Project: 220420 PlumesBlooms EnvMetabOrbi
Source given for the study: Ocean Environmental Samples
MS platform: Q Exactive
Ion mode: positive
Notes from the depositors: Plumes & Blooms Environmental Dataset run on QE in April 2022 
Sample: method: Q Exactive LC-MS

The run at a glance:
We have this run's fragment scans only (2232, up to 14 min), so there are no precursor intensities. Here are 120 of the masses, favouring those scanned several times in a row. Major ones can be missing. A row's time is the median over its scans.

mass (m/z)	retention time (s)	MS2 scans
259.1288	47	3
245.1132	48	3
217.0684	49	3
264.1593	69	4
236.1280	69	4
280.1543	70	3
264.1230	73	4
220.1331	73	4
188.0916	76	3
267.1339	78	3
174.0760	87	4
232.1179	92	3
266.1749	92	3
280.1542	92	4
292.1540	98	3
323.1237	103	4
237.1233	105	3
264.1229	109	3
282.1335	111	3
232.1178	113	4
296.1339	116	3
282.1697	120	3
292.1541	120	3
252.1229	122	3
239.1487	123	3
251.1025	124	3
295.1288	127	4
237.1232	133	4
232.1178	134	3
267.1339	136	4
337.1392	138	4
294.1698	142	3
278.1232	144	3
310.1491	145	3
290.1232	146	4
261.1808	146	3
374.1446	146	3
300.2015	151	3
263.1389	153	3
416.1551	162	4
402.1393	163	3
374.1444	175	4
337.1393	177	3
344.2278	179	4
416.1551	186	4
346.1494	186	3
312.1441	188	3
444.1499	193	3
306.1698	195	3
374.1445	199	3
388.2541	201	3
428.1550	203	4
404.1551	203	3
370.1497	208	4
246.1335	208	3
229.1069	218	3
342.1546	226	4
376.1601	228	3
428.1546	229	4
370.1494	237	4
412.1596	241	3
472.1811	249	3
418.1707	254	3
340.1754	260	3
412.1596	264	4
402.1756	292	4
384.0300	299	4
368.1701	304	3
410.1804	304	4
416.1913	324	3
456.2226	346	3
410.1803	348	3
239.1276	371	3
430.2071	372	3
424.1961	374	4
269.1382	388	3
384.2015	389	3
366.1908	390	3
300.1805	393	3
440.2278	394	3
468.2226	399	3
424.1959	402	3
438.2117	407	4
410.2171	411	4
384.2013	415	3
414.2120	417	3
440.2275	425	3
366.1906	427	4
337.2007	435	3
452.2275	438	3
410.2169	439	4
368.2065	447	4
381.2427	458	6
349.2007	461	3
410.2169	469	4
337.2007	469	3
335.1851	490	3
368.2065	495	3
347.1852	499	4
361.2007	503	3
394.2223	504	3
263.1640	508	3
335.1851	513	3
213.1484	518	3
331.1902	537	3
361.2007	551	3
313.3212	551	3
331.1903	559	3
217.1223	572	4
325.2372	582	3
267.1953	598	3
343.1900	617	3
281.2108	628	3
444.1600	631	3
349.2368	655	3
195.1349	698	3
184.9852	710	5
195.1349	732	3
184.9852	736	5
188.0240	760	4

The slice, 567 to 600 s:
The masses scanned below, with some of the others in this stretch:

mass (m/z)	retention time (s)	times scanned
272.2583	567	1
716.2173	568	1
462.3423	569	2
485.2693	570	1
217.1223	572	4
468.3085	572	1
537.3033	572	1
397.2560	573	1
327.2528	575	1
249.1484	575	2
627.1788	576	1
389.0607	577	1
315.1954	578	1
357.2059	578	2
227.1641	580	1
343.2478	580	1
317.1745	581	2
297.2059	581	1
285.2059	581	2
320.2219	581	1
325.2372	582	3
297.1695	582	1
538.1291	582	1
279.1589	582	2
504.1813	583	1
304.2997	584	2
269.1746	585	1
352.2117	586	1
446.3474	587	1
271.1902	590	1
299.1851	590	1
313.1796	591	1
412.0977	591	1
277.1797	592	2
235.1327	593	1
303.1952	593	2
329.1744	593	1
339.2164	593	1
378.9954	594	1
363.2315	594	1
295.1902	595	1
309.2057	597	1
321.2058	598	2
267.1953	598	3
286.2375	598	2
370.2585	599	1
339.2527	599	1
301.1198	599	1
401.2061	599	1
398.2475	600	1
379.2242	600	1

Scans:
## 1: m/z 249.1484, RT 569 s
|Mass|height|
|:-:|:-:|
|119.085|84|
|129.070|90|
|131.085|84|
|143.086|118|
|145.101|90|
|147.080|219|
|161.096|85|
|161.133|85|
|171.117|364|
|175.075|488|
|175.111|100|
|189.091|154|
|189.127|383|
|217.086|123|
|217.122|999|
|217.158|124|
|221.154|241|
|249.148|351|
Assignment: Composition C15H21O3+; not identified further. Confidence 1.00.
Peaks:
249.148 precursor
221.154 C14H21O2+ (CO lost)
217.122 C14H17O2+ (CH4O lost)
189.127 C13H17O+ (C2H4O2 lost)
189.091 C12H13O2+ (C3H8O lost)
175.111 C12H15O+ (C3H6O2 lost)
175.075 C11H11O2+ (C4H10O lost)
171.117 C13H15+ (C2H6O3 lost)
161.133 C12H17+ (C3H4O3 lost)
161.096 C11H13O+ (C4H8O2 lost)
147.080 C10H11O+
145.101 C11H13+
143.086 C11H11+
131.085 C10H11+
129.070 C10H9+
119.085 C9H11+

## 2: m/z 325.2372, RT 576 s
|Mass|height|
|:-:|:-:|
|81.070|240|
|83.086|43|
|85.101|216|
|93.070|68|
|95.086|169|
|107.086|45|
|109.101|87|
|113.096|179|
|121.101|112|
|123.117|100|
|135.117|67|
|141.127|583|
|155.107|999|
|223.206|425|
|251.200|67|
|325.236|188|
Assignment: Ion formula probably C19H33O4+. Confidence 0.88.
Peaks:
325.236 precursor
251.200 C16H27O2+ (C3H6O2 lost)
223.206 C15H27O+
155.107 C9H15O2+
141.127 C9H17O+
135.117 C10H15+
123.117 C9H15+
121.101 C9H13+
113.096 C7H13O+
109.101 C8H13+
107.086 C8H11+
95.086 C7H11+
93.070 C7H9+
85.101 C6H13+
83.086 C6H11+
81.070 C6H9+

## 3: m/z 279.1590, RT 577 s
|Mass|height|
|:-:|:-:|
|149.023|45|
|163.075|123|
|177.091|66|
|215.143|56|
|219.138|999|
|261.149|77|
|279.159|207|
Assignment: Composition C16H23O4+; not identified further. Confidence 1.00.
Peaks:
279.159 precursor
261.149 C16H21O3+ (H2O lost)
219.138 C14H19O2+ (C2H4O2 lost)
215.143 C15H19O+ (CH2O2 + H2O lost)
177.091 C11H13O2+
163.075 C10H11O2+
149.023 C8H5O3+

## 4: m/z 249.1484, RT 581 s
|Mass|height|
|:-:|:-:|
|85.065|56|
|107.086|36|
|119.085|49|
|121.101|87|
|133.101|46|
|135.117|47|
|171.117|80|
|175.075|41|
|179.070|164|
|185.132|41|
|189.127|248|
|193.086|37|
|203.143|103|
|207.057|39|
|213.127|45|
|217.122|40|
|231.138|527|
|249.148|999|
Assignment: Composition C15H21O3+; not identified further. Confidence 1.00.
Peaks:
249.148 precursor
231.138 C15H19O2+ (H2O lost)
217.122 C14H17O2+ (CH4O lost)
213.127 C15H17O+ (2 H2O lost)
203.143 C14H19O+ (CH2O2 lost)
193.086 C11H13O3+ (C4H8 lost)
189.127 C13H17O+ (C2H4O2 lost)
185.132 C14H17+ (CH2O2 + H2O lost)
179.070 C10H11O3+ (C5H10 lost)
175.075 C11H11O2+ (C4H10O lost)
171.117 C13H15+ (C2H6O3 lost)
135.117 C10H15+
133.101 C10H13+
121.101 C9H13+
119.085 C9H11+
107.086 C8H11+
85.065 C5H9O+

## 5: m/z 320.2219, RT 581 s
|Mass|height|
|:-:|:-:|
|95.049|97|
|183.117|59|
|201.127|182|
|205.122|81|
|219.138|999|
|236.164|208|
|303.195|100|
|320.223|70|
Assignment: Composition C19H30NO3+; not identified further. Confidence 0.99.
Peaks:
320.223 precursor
303.195 C19H27O3+ (NH3 lost)
236.164 C14H22NO2+ (C5H8O lost)
219.138 C14H19O2+
205.122 C13H17O2+
201.127 C14H17O+
95.049 C6H7O+

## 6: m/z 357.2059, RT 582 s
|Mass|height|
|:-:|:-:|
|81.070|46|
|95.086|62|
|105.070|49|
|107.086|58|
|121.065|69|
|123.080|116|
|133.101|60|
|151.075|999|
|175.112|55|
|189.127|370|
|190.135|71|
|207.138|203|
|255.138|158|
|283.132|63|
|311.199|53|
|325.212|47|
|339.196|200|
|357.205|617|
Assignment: Composition C22H29O4+; not identified further. Confidence 1.00.
Peaks:
357.205 precursor
339.196 C22H27O3+ (H2O lost)
283.132 C18H19O3+ (C4H10O lost)
255.138 C17H19O2+
207.138 C13H19O2+
189.127 C13H17O+
175.112 C12H15O+
151.075 C9H11O2+
133.101 C10H13+
123.080 C8H11O+
121.065 C8H9O+
107.086 C8H11+
105.070 C8H9+
95.086 C7H11+
81.070 C6H9+

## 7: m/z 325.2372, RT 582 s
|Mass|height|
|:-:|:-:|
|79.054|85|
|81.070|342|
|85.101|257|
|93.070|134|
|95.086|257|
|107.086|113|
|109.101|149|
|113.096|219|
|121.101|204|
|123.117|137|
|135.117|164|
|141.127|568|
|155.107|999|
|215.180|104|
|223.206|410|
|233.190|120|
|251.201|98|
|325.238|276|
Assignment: Composition C19H33O4+; not identified further. Confidence 0.99.
Peaks:
325.238 precursor
251.201 C16H27O2+ (C3H6O2 lost)
233.190 C16H25O+ (C3H8O3 lost)
223.206 C15H27O+
215.180 C16H23+
155.107 C9H15O2+
141.127 C9H17O+
135.117 C10H15+
123.117 C9H15+
121.101 C9H13+
113.096 C7H13O+
109.101 C8H13+
107.086 C8H11+
95.086 C7H11+
93.070 C7H9+
85.101 C6H13+
81.070 C6H9+
79.054 C6H7+

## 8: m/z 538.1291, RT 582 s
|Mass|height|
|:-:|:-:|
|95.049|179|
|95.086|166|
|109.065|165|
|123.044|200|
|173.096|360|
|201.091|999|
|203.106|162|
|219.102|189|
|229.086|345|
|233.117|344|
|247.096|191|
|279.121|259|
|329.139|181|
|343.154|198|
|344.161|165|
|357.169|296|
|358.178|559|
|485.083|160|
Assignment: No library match. Tentative formulas, best first: C18H30NNaO14P+ 0.19. By mass alone: 123.044 C7H7O2+, 109.065 C7H9O+, 95.086 C7H11+, 95.049 C6H7O+.

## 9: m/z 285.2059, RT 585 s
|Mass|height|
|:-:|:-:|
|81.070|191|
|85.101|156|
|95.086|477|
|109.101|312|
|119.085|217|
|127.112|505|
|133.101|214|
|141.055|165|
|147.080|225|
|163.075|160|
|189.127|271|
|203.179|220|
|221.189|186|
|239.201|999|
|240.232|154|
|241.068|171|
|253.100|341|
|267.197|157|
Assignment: Composition C16H29O4+; not identified further. Confidence 1.00.
Peaks:
239.201 C15H27O2+ (CH2O2 lost)
221.189 C15H25O+ (CH2O2 + H2O lost)
203.179 C15H23+
189.127 C13H17O+
147.080 C10H11O+
141.055 C7H9O3+
133.101 C10H13+
127.112 C8H15O+
119.085 C9H11+
109.101 C8H13+
95.086 C7H11+
85.101 C6H13+
81.070 C6H9+

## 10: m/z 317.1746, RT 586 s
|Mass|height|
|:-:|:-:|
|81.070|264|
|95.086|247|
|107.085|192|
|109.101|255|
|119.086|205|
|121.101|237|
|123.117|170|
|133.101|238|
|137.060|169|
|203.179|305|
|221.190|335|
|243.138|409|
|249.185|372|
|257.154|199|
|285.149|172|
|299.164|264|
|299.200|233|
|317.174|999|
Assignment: Composition C19H25O4+; not identified further. Confidence 1.00.
Peaks:
317.174 precursor
299.164 C19H23O3+ (H2O lost)
285.149 C18H21O3+ (CH4O lost)
257.154 C17H21O2+ (C2H4O2 lost)
243.138 C16H19O2+ (C3H6O2 lost)
203.179 C15H23+
137.060 C8H9O2+
133.101 C10H13+
123.117 C9H15+
121.101 C9H13+
119.086 C9H11+
109.101 C8H13+
107.085 C8H11+
95.086 C7H11+
81.070 C6H9+

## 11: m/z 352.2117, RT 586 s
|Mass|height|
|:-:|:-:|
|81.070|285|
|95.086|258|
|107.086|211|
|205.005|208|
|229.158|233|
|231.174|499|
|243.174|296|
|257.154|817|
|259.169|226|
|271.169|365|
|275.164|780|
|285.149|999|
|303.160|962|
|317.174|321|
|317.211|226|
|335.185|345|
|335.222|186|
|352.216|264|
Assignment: Composition C19H30NO5+; not identified further. Confidence 1.00.
Peaks:
352.216 precursor
335.185 C19H27O5+ (NH3 lost)
317.174 C19H25O4+ (H2O + NH3 lost)
303.160 C18H23O4+
285.149 C18H21O3+
275.164 C17H23O3+ (C2H7NO2 lost)
271.169 C18H23O2+
259.169 C17H23O2+ (C2H7NO3 lost)
257.154 C17H21O2+
243.174 C17H23O+
231.174 C16H23O+
229.158 C16H21O+
107.086 C8H11+
95.086 C7H11+
81.070 C6H9+

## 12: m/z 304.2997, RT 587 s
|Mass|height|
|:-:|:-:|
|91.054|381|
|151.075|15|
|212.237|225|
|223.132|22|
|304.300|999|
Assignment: Benzododecinium, CCCCCCCCCCCC[N+](C)(C)Cc1ccccc1 or a close isomer (C21H38N, [M]+). Confidence 0.95.
Peaks:
304.300 precursor
212.237 C14H30N+ (C7H8 lost)
91.054 C7H7+

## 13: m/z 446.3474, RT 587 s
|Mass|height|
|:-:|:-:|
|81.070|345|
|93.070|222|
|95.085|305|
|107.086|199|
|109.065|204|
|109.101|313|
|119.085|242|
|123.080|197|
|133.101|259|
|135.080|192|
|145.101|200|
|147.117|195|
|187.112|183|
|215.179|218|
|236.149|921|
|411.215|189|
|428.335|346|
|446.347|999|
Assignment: Ion formula probably C24H48NO6+. Confidence 0.75.
Structure candidates for C24H44O6 [M+NH4]+, most likely first:
23% Sorbitan monooleate, CCCCCCCCC=CCCCCCCCC(=O)OCC(O)C1OCC(O)C1O
77% not listed
Peaks:
446.347 precursor
236.149 C10H22NO5+
215.179 C16H23+
187.112 C13H15O+
147.117 C11H15+
145.101 C11H13+
135.080 C9H11O+
133.101 C10H13+
123.080 C8H11O+
119.085 C9H11+
109.101 C8H13+
109.065 C7H9O+
107.086 C8H11+
95.085 C7H11+
93.070 C7H9+
81.070 C6H9+

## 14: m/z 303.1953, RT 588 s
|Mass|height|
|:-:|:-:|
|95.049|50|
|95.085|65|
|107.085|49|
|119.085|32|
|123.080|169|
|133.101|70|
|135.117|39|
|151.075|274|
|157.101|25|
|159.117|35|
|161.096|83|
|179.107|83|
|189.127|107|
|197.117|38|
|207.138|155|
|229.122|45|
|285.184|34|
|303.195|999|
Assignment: Composition C19H27O3+; not identified further. Confidence 1.00.
Peaks:
303.195 precursor
285.184 C19H25O2+ (H2O lost)
229.122 C15H17O2+ (C4H10O lost)
207.138 C13H19O2+ (C6H8O lost)
197.117 C11H17O3+
189.127 C13H17O+
179.107 C11H15O2+
161.096 C11H13O+
159.117 C12H15+
157.101 C12H13+
151.075 C9H11O2+
135.117 C10H15+
133.101 C10H13+
123.080 C8H11O+
119.085 C9H11+
107.085 C8H11+
95.085 C7H11+
95.049 C6H7O+

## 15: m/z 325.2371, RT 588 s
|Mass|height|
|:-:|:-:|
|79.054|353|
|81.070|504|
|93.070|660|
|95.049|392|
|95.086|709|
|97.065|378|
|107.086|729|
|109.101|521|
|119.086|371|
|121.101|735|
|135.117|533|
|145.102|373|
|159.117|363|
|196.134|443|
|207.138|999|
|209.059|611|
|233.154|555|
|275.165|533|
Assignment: Ion C19H33O4+, likely [M+H]+ of C19H32O4; structure open. Confidence 0.83.
Peaks:
207.138 C13H19O2+
159.117 C12H15+
145.102 C11H13+
135.117 C10H15+
121.101 C9H13+
119.086 C9H11+
109.101 C8H13+
107.086 C8H11+
97.065 C6H9O+
95.086 C7H11+
95.049 C6H7O+
93.070 C7H9+
81.070 C6H9+
79.054 C6H7+

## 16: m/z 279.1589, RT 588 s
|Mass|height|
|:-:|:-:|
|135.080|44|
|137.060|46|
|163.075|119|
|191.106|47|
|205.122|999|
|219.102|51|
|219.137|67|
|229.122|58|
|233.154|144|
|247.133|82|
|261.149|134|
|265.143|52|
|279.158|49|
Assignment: Ion C16H23O4+, likely [M+H]+ of C16H22O4; structure open. Confidence 0.86.
Peaks:
279.158 precursor
265.143 C15H21O4+ (CH2 lost)
261.149 C16H21O3+ (H2O lost)
247.133 C15H19O3+ (CH4O lost)
233.154 C15H21O2+ (CH2O2 lost)
229.122 C15H17O2+
219.137 C14H19O2+ (C2H4O2 lost)
219.102 C13H15O3+ (C3H8O lost)
205.122 C13H17O2+ (C3H6O2 lost)
191.106 C12H15O2+ (C4H8O2 lost)
163.075 C10H11O2+
137.060 C8H9O2+
135.080 C9H11O+

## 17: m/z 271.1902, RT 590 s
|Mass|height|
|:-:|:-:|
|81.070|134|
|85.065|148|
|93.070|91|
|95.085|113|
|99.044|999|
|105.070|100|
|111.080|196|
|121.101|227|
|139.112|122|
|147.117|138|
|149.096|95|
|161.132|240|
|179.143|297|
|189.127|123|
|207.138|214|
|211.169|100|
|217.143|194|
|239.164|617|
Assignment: Ion C15H27O4+, likely [M+H]+ of C15H26O4; structure open. Confidence 0.88.
Peaks:
239.164 C14H23O3+ (CH4O lost)
217.143 C11H21O4+ (C4H6 lost)
211.169 C13H23O2+ (C2H4O2 lost)
207.138 C13H19O2+
189.127 C13H17O+
179.143 C12H19O+ (C3H8O3 lost)
161.132 C12H17+
149.096 C10H13O+
147.117 C11H15+
139.112 C9H15O+
121.101 C9H13+
111.080 C7H11O+
105.070 C8H9+
99.044 C5H7O2+
95.085 C7H11+
93.070 C7H9+
85.065 C5H9O+
81.070 C6H9+

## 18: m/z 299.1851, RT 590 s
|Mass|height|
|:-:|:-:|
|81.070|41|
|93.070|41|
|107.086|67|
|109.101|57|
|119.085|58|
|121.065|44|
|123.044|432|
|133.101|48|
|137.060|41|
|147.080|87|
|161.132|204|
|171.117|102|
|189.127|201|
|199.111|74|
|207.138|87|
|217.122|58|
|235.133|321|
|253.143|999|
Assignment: Composition C16H27O5+; not identified further. Confidence 1.00.
Peaks:
253.143 C14H21O4+ (C2H6O lost)
235.133 C14H19O3+
217.122 C14H17O2+
207.138 C13H19O2+ (C3H8O3 lost)
199.111 C14H15O+
189.127 C13H17O+
171.117 C13H15+
161.132 C12H17+
147.080 C10H11O+
137.060 C8H9O2+
133.101 C10H13+
123.044 C7H7O2+
121.065 C8H9O+
119.085 C9H11+
109.101 C8H13+
107.086 C8H11+
93.070 C7H9+
81.070 C6H9+

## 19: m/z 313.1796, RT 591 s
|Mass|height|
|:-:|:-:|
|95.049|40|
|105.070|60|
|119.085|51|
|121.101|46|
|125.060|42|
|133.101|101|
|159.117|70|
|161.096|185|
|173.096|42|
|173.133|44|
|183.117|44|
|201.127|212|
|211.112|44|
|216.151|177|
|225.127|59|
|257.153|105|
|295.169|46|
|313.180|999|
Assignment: Composition C20H25O3+; not identified further. Confidence 1.00.
Peaks:
313.180 precursor
295.169 C20H23O2+ (H2O lost)
257.153 C17H21O2+ (C3H4O lost)
225.127 C16H17O+ (C4H8O2 lost)
216.151 C15H20O+•
211.112 C15H15O+
201.127 C14H17O+
183.117 C14H15+
173.133 C13H17+
173.096 C12H13O+
161.096 C11H13O+
159.117 C12H15+
133.101 C10H13+
125.060 C7H9O2+
121.101 C9H13+
119.085 C9H11+
105.070 C8H9+
95.049 C6H7O+

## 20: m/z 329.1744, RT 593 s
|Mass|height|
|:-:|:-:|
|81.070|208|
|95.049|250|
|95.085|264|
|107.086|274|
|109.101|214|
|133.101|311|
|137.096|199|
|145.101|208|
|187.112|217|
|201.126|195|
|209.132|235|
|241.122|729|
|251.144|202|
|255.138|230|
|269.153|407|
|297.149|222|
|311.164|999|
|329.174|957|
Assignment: Composition C20H25O4+; not identified further. Confidence 1.00.
Peaks:
329.174 precursor
311.164 C20H23O3+ (H2O lost)
297.149 C19H21O3+ (CH4O lost)
269.153 C18H21O2+ (C2H4O2 lost)
255.138 C17H19O2+ (C3H6O2 lost)
241.122 C16H17O2+ (C4H8O2 lost)
209.132 C16H17+
201.126 C14H17O+
187.112 C13H15O+
145.101 C11H13+
137.096 C9H13O+
133.101 C10H13+
109.101 C8H13+
107.086 C8H11+
95.085 C7H11+
95.049 C6H7O+
81.070 C6H9+

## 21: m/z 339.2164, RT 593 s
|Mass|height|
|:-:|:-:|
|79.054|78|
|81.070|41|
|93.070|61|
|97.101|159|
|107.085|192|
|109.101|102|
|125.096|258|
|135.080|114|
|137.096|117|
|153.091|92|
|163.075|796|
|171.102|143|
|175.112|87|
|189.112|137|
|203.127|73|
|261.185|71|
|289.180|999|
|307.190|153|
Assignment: Composition C19H31O5+; not identified further. Confidence 0.99.
Peaks:
307.190 C18H27O4+ (CH4O lost)
289.180 C18H25O3+
261.185 C17H25O2+ (C2H6O3 lost)
203.127 C10H19O4+
189.112 C9H17O4+
175.112 C12H15O+
171.102 C9H15O3+
163.075 C10H11O2+
153.091 C9H13O2+
137.096 C9H13O+
135.080 C9H11O+
125.096 C8H13O+
109.101 C8H13+
107.085 C8H11+
97.101 C7H13+
93.070 C7H9+
81.070 C6H9+
79.054 C6H7+

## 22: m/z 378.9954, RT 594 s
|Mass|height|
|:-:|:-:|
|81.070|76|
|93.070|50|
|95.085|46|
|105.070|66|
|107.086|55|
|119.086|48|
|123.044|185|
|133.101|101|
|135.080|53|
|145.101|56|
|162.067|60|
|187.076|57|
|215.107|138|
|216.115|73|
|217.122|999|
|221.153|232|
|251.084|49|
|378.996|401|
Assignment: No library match. Formula: undetermined. By mass alone: 145.101 C11H13+, 135.080 C9H11O+, 133.101 C10H13+, 123.044 C7H7O2+, 107.086 C8H11+, 105.070 C8H9+, 81.070 C6H9+.

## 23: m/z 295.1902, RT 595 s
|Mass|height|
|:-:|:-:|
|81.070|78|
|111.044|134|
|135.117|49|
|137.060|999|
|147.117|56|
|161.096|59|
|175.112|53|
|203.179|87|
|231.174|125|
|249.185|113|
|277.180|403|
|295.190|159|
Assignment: Composition C17H27O4+; not identified further. Confidence 0.99.
Peaks:
295.190 precursor
277.180 C17H25O3+ (H2O lost)
249.185 C16H25O2+ (CH2O2 lost)
231.174 C16H23O+ (CH2O2 + H2O lost)
203.179 C15H23+ (C2H4O4 lost)
175.112 C12H15O+
161.096 C11H13O+
147.117 C11H15+
137.060 C8H9O2+
135.117 C10H15+
111.044 C6H7O2+
81.070 C6H9+

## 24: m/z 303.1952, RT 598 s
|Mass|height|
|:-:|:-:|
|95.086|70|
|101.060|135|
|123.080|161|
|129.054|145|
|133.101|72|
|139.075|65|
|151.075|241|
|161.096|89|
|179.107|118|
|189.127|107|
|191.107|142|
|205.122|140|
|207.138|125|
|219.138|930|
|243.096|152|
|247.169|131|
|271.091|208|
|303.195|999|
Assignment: Composition C19H27O3+; not identified further. Confidence 1.00.
Peaks:
303.195 precursor
247.169 C16H23O2+ (C3H4O lost)
219.138 C14H19O2+ (C5H8O lost)
207.138 C13H19O2+ (C6H8O lost)
205.122 C13H17O2+ (C6H10O lost)
191.107 C12H15O2+
189.127 C13H17O+
179.107 C11H15O2+
161.096 C11H13O+
151.075 C9H11O2+
139.075 C8H11O2+
133.101 C10H13+
129.054 C6H9O3+
123.080 C8H11O+
101.060 C5H9O2+
95.086 C7H11+

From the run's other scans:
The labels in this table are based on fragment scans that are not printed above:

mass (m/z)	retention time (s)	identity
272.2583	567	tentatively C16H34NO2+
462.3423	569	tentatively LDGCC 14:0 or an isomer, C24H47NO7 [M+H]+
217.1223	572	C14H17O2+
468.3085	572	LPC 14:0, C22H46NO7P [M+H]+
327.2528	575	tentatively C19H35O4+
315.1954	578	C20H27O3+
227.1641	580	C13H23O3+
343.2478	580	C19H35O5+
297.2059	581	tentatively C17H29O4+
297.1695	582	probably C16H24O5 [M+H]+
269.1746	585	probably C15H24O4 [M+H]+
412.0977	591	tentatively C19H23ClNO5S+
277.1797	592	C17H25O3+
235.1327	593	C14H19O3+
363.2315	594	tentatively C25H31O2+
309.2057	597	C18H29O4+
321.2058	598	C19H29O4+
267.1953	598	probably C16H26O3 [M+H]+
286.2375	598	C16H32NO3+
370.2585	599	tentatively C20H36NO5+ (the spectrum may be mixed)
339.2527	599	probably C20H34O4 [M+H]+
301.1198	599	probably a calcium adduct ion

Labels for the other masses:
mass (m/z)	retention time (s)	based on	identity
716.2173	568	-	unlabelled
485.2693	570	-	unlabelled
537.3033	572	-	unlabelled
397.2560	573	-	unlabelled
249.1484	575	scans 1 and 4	C15H21O3+
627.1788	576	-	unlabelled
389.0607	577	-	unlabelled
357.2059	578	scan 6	C22H29O4+
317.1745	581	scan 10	C19H25O4+
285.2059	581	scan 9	C16H29O4+
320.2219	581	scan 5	C19H30NO3+
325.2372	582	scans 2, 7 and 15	probably C19H32O4 [M+H]+
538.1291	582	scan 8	unlabelled
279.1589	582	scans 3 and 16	probably C16H22O4 [M+H]+
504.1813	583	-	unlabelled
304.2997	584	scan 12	Benzododecinium or an isomer, C21H38N [M]+, usually a lab contaminant
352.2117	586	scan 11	C19H30NO5+
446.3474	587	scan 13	tentatively C24H48NO6+
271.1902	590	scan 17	probably C15H26O4 [M+H]+
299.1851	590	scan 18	C16H27O5+
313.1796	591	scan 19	C20H25O3+
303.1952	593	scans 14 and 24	C19H27O3+
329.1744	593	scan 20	C20H25O4+
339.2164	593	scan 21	C19H31O5+
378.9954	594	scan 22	unlabelled
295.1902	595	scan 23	C17H27O4+
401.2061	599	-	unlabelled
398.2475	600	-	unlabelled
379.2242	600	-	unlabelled